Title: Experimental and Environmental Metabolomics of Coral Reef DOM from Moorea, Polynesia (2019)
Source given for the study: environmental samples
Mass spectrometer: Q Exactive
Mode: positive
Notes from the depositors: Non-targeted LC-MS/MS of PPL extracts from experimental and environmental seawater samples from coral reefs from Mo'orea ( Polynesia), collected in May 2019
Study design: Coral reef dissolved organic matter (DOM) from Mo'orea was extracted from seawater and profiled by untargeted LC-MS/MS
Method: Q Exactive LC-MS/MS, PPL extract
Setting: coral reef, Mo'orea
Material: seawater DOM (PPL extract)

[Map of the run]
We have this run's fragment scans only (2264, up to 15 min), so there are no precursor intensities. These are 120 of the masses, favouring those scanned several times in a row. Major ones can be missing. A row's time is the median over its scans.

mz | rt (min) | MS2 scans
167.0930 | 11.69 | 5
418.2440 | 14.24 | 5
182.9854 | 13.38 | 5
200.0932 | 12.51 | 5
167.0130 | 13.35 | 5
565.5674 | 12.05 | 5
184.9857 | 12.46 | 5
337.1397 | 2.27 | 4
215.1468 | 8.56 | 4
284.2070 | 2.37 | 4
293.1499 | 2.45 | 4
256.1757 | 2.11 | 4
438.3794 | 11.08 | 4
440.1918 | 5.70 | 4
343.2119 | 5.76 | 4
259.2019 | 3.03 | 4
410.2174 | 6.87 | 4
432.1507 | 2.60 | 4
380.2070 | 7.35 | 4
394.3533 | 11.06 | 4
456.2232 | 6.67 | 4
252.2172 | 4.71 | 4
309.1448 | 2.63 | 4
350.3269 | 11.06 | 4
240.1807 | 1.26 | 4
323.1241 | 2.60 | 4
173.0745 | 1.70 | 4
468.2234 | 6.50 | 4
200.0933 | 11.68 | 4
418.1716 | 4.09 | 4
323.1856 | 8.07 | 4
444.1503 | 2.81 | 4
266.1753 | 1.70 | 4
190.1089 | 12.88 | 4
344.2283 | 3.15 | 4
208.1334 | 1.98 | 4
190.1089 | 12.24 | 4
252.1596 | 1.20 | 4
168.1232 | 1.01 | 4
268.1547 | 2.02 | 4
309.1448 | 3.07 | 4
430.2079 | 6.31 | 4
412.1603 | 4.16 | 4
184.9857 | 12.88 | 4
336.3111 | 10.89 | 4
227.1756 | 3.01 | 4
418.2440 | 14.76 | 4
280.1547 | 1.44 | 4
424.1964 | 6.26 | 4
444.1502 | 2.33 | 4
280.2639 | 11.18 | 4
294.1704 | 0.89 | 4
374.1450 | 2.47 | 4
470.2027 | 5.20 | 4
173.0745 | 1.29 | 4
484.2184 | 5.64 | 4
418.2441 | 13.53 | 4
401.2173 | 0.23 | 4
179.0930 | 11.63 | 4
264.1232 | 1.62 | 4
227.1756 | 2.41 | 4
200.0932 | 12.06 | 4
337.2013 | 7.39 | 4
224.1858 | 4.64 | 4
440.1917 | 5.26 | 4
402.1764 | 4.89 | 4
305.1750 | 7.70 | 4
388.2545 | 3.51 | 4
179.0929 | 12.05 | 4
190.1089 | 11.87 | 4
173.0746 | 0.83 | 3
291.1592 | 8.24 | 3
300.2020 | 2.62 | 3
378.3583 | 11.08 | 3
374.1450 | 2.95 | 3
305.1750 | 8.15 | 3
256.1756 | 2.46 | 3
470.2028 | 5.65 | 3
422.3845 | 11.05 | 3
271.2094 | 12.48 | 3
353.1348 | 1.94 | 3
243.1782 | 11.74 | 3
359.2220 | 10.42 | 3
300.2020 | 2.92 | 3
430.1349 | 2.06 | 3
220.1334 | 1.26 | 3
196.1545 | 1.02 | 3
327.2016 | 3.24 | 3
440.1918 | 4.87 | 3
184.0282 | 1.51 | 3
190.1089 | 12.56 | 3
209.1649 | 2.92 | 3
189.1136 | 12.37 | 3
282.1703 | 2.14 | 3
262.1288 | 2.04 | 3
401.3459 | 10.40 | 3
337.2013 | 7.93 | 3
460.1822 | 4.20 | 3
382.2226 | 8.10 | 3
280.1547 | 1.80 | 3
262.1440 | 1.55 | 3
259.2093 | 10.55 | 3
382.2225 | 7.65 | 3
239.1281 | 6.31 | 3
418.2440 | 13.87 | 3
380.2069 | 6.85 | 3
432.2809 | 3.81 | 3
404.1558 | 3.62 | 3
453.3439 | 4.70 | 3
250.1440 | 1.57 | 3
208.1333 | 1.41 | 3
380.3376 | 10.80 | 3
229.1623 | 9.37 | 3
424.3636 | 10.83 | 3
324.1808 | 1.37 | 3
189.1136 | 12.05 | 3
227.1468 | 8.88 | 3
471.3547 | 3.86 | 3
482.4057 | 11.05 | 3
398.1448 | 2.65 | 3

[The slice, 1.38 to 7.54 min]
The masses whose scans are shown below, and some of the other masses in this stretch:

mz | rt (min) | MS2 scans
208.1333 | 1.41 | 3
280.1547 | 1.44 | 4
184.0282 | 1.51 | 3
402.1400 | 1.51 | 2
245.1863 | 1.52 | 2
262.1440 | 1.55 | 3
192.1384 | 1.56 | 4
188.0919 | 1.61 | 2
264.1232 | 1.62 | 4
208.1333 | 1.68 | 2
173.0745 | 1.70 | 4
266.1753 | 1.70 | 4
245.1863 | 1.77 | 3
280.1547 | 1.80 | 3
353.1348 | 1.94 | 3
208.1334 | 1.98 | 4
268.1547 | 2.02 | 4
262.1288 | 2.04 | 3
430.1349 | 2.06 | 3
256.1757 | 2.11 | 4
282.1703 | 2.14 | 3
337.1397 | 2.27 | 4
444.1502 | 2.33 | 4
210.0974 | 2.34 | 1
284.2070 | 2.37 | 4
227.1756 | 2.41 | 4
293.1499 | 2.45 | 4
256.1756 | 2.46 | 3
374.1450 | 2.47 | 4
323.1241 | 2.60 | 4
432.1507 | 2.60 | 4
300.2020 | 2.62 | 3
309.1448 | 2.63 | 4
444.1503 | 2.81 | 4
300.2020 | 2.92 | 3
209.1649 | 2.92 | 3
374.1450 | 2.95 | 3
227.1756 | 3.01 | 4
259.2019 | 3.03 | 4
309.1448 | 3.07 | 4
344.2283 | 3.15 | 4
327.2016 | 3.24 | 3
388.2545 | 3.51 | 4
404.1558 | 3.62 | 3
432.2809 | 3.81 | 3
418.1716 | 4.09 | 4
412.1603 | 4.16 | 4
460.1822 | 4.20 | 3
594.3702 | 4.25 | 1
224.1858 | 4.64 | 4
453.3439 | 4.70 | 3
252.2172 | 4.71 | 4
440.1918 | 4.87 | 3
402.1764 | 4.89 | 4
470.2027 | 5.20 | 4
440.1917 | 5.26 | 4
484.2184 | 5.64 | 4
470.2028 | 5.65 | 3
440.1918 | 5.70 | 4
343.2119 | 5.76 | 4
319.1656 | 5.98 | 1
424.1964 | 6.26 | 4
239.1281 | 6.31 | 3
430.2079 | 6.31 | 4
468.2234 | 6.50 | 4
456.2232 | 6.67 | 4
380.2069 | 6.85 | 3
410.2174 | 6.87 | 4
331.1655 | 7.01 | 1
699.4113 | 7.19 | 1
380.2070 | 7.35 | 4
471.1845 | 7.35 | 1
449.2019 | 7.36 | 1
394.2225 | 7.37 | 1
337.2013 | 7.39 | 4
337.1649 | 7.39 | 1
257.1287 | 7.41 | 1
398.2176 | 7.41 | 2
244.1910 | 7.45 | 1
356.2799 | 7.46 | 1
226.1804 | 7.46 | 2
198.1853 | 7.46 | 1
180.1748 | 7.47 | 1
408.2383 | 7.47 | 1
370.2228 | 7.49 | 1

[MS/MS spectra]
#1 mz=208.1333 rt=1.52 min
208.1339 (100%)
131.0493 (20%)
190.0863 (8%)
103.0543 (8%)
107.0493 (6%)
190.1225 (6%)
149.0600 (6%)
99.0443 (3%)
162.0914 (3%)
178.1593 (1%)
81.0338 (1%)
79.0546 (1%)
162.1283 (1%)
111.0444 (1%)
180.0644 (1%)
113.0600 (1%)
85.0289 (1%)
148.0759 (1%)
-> Ion formula C12H18NO2+; adduct and structure open. Confidence 1.00.

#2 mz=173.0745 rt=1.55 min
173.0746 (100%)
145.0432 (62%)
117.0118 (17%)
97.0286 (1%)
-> Ion formula C7H13N2OS+; adduct and structure open. Confidence 1.00.

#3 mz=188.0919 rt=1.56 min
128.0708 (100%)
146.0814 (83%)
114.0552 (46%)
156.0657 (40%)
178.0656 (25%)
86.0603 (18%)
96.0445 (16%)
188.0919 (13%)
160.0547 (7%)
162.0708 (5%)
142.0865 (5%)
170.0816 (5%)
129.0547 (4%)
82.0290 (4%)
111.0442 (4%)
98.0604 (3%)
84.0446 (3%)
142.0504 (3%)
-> Ion formula C8H14NO4+; adduct and structure open. Confidence 1.00.

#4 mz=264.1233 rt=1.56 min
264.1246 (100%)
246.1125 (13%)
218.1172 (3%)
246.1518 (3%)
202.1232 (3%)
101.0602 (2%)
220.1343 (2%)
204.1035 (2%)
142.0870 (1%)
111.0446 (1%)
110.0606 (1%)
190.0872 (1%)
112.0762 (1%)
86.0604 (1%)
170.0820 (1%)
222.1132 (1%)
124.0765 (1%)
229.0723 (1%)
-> Ion formula C14H18NO4+; adduct and structure open. Confidence 1.00.

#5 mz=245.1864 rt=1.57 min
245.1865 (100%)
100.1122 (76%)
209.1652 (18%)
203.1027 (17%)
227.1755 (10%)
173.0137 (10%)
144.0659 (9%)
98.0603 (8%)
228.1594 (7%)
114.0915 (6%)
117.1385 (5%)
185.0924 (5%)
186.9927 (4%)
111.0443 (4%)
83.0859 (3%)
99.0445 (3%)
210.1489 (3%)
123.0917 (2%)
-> Likely formula C12H24N2O3 ([M+H]+, ion C12H25N2O3+). Confidence 0.95.
Structure candidates for C12H24N2O3 [M+H]+, most likely first:
- 6-(6-aminohexylamino)-6-oxohexanoic acid, NCCCCCCNC(=O)CCCCC(=O)O (in silico) 0.10
- something else 0.90

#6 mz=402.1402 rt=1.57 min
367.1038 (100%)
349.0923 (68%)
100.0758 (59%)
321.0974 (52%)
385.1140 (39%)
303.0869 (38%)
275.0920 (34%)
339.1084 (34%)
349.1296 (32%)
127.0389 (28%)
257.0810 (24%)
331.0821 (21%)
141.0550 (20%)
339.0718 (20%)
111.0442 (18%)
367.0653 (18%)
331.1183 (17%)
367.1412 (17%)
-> Ion formula C17H24NO10+; adduct and structure open. Confidence 1.00.

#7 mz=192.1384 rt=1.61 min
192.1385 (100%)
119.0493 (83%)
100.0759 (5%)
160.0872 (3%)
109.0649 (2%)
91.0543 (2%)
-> Peaks explained: 119.0493 C8H7O+, 100.0759 C5H10NO+. Ion formula C12H18NO+; adduct and structure open. Confidence 1.00.

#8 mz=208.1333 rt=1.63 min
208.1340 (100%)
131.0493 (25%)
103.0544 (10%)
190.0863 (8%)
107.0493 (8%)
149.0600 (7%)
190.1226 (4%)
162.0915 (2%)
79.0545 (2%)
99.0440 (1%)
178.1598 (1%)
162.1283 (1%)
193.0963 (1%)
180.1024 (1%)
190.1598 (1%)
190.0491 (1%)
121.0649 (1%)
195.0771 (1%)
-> Ion formula C12H18NO2+; adduct and structure open. Confidence 1.00.

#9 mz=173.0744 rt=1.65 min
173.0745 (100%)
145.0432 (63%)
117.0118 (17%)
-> Likely formula C7H12N2OS ([M+H]+, ion C7H13N2OS+). Confidence 0.95.

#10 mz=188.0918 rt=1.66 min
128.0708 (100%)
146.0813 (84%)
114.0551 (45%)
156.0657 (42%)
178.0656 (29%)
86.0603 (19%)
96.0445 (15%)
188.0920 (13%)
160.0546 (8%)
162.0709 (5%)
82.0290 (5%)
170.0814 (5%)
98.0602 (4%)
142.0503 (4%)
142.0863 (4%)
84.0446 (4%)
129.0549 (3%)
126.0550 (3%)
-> Ion formula C8H14NO4+; adduct and structure open. Confidence 1.00. Class: Organooxygen compounds.

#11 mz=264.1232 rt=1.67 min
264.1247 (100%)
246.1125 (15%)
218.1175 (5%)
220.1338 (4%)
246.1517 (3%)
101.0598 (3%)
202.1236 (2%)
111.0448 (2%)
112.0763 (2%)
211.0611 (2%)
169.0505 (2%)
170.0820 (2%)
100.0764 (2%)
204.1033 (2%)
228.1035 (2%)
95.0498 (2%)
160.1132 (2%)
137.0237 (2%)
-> Assigned ions: 246.1125 C14H16NO3+, 218.1175 C13H16NO2+. Ion formula C14H18NO4+; adduct and structure open. Confidence 1.00.

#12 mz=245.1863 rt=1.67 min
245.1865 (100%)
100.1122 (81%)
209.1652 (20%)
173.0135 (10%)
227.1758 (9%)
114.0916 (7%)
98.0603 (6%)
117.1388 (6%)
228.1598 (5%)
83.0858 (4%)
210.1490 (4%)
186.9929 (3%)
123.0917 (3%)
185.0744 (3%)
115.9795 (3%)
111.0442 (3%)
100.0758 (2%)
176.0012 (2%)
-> Likely formula C12H24N2O3 ([M+H]+, ion C12H25N2O3+). Confidence 0.97.

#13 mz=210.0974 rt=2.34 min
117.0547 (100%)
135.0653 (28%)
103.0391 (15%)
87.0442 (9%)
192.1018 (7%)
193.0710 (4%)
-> Assigned product ions: 135.0653 C5H11O4+, 117.0547 C5H9O3+, 103.0391 C4H7O3+, 87.0442 C4H7O2+. Likely formula C7H12O6 ([M+NH4]+, ion C7H16NO6+). Confidence 0.96.

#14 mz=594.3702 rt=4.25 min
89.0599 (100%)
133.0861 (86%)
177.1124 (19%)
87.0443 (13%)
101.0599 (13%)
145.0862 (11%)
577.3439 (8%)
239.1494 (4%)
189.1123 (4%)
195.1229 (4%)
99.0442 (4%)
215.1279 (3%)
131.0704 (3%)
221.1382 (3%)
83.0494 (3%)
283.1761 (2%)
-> Likely formula C25H52O14 ([M+NH4]+, ion C25H56NO14+). Confidence 0.97.
Structure candidates for C25H52O14 [M+NH4]+, most likely first:
- OCCOCCOCCOCCOCCOCCOCC(O)COCCOCCOCCOCCOCCO (in silico) 0.07
- OCCOCCOCCOCCOCCOCCOCCOCCOCCOCCOCCOCC(O)CO (in silico) 0.05
- COC(O)COCCOCCOCCOCCOCCOCCOCCOCCOCCOCCOCCO 0.04
- OCCOCCOCCOCCOCCOCCOCCOCC(O)COCCOCCOCCOCCO (in silico) 0.03
- something else 0.81

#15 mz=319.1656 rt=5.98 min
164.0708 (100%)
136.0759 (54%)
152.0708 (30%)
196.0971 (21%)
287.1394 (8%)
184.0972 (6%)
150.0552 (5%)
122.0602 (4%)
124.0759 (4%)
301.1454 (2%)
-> Likely formula C17H22N2O4 ([M+H]+, ion C17H23N2O4+). Confidence 0.92.

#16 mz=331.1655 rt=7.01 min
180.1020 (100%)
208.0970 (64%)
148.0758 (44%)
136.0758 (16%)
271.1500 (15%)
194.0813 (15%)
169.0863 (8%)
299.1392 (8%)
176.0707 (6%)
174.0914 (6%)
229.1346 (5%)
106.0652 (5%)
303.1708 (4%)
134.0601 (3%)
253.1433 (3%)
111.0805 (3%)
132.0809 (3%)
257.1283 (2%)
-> Peaks explained: 208.0970 C11H14NO3+, 194.0813 C10H12NO3+, 180.1020 C10H14NO2+, 169.0863 C9H13O3+, 148.0758 C9H10NO+, 136.0758 C8H10NO+. Ion formula C18H23N2O4+; adduct and structure open. Confidence 1.00.

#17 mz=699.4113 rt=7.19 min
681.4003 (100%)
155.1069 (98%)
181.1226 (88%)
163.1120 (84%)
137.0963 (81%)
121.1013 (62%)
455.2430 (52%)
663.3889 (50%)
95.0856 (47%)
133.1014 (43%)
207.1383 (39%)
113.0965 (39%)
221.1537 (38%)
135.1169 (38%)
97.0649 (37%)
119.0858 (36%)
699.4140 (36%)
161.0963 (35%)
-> Tentative composition C40H59O10+. Confidence 0.89.

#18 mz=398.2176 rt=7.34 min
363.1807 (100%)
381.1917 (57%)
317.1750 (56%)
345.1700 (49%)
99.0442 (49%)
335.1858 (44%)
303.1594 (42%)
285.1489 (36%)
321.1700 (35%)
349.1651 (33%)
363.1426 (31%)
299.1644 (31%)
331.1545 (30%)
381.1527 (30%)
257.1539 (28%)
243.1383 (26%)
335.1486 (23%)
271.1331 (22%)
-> Likely formula C20H28O7 ([M+NH4]+, ion C20H32NO7+). Confidence 0.97.

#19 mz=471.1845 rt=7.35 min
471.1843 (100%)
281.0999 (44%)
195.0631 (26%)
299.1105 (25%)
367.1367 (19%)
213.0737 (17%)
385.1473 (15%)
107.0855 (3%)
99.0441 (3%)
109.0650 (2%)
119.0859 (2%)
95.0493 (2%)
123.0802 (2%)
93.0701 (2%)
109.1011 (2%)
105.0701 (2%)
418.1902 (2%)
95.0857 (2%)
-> [M+Na]+ of C20H32O11, probably CC(O)CC(=O)OC(C)CC(=O)OC(C)CC(=O)OC(C)CC(=O)OC(C)CC(=O)O. Confidence 0.76.
Structure candidates for C20H32O11 [M+Na]+, most likely first:
- CC(O)CC(=O)OC(C)CC(=O)OC(C)CC(=O)OC(C)CC(=O)OC(C)CC(=O)O 0.76
- something else 0.24

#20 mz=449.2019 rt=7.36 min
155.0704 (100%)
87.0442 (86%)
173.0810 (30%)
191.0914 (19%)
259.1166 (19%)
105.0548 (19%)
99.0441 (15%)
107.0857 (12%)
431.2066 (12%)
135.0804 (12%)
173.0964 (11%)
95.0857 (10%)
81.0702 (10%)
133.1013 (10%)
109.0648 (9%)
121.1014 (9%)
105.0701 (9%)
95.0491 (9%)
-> Comes out with scan 19, and together they fit one molecule, C20H32O11, as [M+Na]+ there and [M+H]+ here. The ion is then C20H33O11+.

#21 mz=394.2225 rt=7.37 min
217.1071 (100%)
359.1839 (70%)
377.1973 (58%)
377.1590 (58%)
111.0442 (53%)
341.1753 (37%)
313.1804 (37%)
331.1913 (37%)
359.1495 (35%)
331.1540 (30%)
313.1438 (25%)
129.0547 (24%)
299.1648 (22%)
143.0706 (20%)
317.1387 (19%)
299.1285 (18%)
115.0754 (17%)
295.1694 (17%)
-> Likely formula C21H28O6 ([M+NH4]+, ion C21H32NO6+). Confidence 0.94.

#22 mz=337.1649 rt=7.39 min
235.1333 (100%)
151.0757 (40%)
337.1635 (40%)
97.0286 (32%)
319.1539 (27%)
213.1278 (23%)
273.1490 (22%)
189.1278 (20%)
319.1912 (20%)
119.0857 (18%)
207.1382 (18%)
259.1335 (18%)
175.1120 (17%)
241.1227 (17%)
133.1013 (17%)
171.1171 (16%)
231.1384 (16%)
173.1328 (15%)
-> Ion formula C18H25O6+; adduct and structure open. Confidence 1.00.

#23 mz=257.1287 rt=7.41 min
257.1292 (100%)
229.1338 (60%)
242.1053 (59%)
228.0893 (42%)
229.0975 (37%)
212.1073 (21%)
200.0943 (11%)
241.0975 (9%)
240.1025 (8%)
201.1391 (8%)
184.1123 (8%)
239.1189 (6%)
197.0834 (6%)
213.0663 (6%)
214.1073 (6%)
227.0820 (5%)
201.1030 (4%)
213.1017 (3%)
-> Ion formula C15H17N2O2+; adduct and structure open. Confidence 1.00.

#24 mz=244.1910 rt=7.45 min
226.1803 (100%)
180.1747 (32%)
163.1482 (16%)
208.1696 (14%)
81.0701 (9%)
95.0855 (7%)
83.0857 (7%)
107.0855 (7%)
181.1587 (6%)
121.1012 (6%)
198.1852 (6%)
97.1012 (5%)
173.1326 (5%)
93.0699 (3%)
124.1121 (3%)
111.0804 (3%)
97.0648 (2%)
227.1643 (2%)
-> Likely formula C13H25NO3 ([M+H]+, ion C13H26NO3+). Confidence 0.99.
Structure candidates for C13H25NO3 [M+H]+, most likely first:
- 13-amino-13-oxotridecanoic acid, NC(=O)CCCCCCCCCCCC(=O)O (in silico) 0.21
- something else 0.79

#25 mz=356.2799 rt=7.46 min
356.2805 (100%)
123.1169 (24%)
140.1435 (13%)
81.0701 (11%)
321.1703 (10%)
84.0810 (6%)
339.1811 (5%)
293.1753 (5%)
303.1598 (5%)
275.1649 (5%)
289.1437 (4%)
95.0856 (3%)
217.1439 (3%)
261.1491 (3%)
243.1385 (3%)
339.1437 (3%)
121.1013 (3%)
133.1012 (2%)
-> Likely formula C20H37NO4 ([M+H]+, ion C20H38NO4+). Confidence 0.96. Class: Fatty Acyls.

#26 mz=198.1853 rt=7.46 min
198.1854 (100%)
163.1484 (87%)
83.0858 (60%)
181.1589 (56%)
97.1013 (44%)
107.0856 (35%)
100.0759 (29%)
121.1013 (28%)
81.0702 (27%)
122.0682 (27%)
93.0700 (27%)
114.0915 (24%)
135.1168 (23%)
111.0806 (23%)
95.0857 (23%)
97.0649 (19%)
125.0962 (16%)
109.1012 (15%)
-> Assigned product ions: 181.1589 C12H21O+, 163.1484 C12H19+, 97.1013 C7H13+, 83.0858 C6H11+. Ion formula C12H24NO+; adduct and structure open. Confidence 1.00.

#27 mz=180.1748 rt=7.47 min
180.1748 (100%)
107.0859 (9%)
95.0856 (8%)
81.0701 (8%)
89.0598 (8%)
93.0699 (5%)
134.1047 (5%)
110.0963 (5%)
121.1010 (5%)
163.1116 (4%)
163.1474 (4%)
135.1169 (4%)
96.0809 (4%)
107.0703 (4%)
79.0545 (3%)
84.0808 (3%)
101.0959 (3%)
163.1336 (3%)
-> Ion formula C12H22N+; adduct and structure open. May be an in-source fragment. Confidence 1.00.

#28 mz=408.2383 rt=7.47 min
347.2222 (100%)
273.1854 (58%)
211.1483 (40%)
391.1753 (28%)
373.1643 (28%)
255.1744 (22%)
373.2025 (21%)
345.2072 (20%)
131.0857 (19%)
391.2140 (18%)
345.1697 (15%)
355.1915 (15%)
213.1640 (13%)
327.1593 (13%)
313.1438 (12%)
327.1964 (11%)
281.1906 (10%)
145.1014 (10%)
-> Fragments: 347.2222 C21H31O4+, 273.1854 C18H25O2+, 211.1483 C16H19+. Likely formula C22H30O6 ([M+NH4]+, ion C22H34NO6+). Confidence 0.99.

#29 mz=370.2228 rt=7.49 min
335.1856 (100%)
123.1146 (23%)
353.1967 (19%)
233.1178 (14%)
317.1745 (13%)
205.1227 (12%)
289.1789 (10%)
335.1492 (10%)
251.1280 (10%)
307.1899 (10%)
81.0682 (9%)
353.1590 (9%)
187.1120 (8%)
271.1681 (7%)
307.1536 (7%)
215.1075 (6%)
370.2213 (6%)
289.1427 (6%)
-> Peaks explained: 353.1967 C19H29O6+, 335.1856 C19H27O5+, 317.1745 C19H25O4+, 205.1227 C13H17O2+. Likely formula C19H28O6 ([M+NH4]+, ion C19H32NO6+). Confidence 0.99.

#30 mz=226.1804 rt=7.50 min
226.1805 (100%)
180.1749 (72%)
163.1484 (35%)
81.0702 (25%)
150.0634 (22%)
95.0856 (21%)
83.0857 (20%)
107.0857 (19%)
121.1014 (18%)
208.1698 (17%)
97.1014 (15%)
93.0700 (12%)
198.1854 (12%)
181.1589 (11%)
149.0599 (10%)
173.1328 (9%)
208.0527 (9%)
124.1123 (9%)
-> Comes out with scan 24, and the two masses fit one molecule, C13H25NO3, as [M+H]+ there and [M+H-H2O]+ here. The ion is then C13H24NO2+.

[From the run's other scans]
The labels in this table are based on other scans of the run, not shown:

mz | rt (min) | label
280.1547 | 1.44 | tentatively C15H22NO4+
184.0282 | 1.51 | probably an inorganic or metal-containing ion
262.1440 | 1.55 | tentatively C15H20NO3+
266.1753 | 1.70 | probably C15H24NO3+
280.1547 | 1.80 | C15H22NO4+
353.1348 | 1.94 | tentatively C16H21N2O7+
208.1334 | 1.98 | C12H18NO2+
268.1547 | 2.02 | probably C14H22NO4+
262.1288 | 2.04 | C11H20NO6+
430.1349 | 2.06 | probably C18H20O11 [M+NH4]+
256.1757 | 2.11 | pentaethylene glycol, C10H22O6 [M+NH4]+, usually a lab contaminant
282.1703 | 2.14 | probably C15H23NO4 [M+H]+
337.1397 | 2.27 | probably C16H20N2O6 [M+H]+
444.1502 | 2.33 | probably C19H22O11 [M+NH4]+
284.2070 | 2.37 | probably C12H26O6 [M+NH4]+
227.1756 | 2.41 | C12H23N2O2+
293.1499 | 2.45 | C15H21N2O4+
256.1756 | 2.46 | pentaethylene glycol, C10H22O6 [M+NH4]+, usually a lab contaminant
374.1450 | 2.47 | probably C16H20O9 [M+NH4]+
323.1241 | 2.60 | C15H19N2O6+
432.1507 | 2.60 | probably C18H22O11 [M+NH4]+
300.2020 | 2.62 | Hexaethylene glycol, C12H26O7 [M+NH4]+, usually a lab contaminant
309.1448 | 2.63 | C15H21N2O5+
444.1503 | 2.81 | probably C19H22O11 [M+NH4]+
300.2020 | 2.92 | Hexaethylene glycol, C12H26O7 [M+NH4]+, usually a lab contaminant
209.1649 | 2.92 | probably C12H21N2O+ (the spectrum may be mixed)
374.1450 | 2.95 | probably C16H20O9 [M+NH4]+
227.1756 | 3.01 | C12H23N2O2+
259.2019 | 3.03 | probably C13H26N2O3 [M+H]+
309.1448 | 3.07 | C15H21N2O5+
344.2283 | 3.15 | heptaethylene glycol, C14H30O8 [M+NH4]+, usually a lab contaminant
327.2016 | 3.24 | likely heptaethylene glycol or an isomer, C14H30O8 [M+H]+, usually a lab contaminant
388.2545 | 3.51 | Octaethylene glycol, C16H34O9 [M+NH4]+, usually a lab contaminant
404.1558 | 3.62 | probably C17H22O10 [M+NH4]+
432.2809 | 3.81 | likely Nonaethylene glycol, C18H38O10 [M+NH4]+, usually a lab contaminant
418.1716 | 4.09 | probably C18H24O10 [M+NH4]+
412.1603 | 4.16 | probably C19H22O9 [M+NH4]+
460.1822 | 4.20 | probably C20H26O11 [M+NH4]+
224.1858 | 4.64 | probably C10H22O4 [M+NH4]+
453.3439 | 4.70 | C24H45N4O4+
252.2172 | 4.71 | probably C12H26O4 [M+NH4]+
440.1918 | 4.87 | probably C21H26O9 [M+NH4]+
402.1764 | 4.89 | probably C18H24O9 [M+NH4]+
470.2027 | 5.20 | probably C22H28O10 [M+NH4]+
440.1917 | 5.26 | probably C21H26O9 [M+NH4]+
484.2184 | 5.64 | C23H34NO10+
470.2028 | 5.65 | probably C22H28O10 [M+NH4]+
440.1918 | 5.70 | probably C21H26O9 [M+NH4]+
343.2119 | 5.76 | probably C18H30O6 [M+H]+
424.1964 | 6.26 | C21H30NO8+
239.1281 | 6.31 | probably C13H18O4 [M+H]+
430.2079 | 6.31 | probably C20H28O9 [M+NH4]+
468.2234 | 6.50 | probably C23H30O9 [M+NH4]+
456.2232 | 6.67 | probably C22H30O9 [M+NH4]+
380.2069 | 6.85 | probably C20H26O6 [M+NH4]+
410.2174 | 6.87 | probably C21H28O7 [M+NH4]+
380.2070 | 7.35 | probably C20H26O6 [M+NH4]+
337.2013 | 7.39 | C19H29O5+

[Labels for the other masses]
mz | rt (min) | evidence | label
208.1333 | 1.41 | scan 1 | C12H18NO2+
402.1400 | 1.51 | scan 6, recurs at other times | C17H24NO10+ (perhaps background, or a peak's tail)
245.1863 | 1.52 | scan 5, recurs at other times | probably C12H24N2O3 [M+H]+ (perhaps background, or a peak's tail)
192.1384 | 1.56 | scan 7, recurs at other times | C12H18NO+ (perhaps background, or a peak's tail)
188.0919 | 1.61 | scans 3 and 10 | C8H14NO4+
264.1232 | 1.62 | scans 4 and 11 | C14H18NO4+
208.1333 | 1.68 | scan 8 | C12H18NO2+
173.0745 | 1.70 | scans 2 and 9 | probably C7H12N2OS [M+H]+
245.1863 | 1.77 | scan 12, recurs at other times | probably C12H24N2O3 [M+H]+ (perhaps background, or a peak's tail)
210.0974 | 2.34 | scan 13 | probably C7H12O6 [M+NH4]+
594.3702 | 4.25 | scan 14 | probably C25H52O14 [M+NH4]+
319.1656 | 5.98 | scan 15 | probably C17H22N2O4 [M+H]+
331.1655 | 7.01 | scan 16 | C18H23N2O4+
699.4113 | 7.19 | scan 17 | tentatively C40H59O10+
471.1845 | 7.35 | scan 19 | likely CC(O)CC(=O)OC(C)CC(=O)OC(C)CC(=O)OC(C)CC(=O)OC(C)CC(=O)O, C20H32O11 [M+Na]+
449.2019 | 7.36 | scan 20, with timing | probably [M+H]+ of the molecule that gives 471.1845 (C20H32O11)
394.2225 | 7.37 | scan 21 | probably C21H28O6 [M+NH4]+
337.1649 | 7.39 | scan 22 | C18H25O6+
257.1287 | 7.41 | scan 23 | C15H17N2O2+
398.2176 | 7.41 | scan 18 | probably C20H28O7 [M+NH4]+
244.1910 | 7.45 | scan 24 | probably C13H25NO3 [M+H]+
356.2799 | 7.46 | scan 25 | probably C20H37NO4 [M+H]+
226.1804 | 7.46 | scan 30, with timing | probably [M+H-H2O]+ of the molecule that gives 244.1910 (C13H25NO3)
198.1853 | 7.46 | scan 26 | C12H24NO+
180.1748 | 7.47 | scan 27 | C12H22N+
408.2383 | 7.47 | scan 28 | probably C22H30O6 [M+NH4]+
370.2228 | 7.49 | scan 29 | probably C19H28O6 [M+NH4]+

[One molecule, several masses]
- At 7.35 min, 2 masses probably come from one molecule, likely CC(O)CC(=O)OC(C)CC(=O)OC(C)CC(=O)OC(C)CC(=O)OC(C)CC(=O)O (C20H32O11): 471.1845 [M+Na]+ and 449.2019 [M+H]+.
- At 7.45 min, 2 masses probably come from one molecule, C13H25NO3: 244.1910 [M+H]+ and 226.1804 [M+H-H2O]+.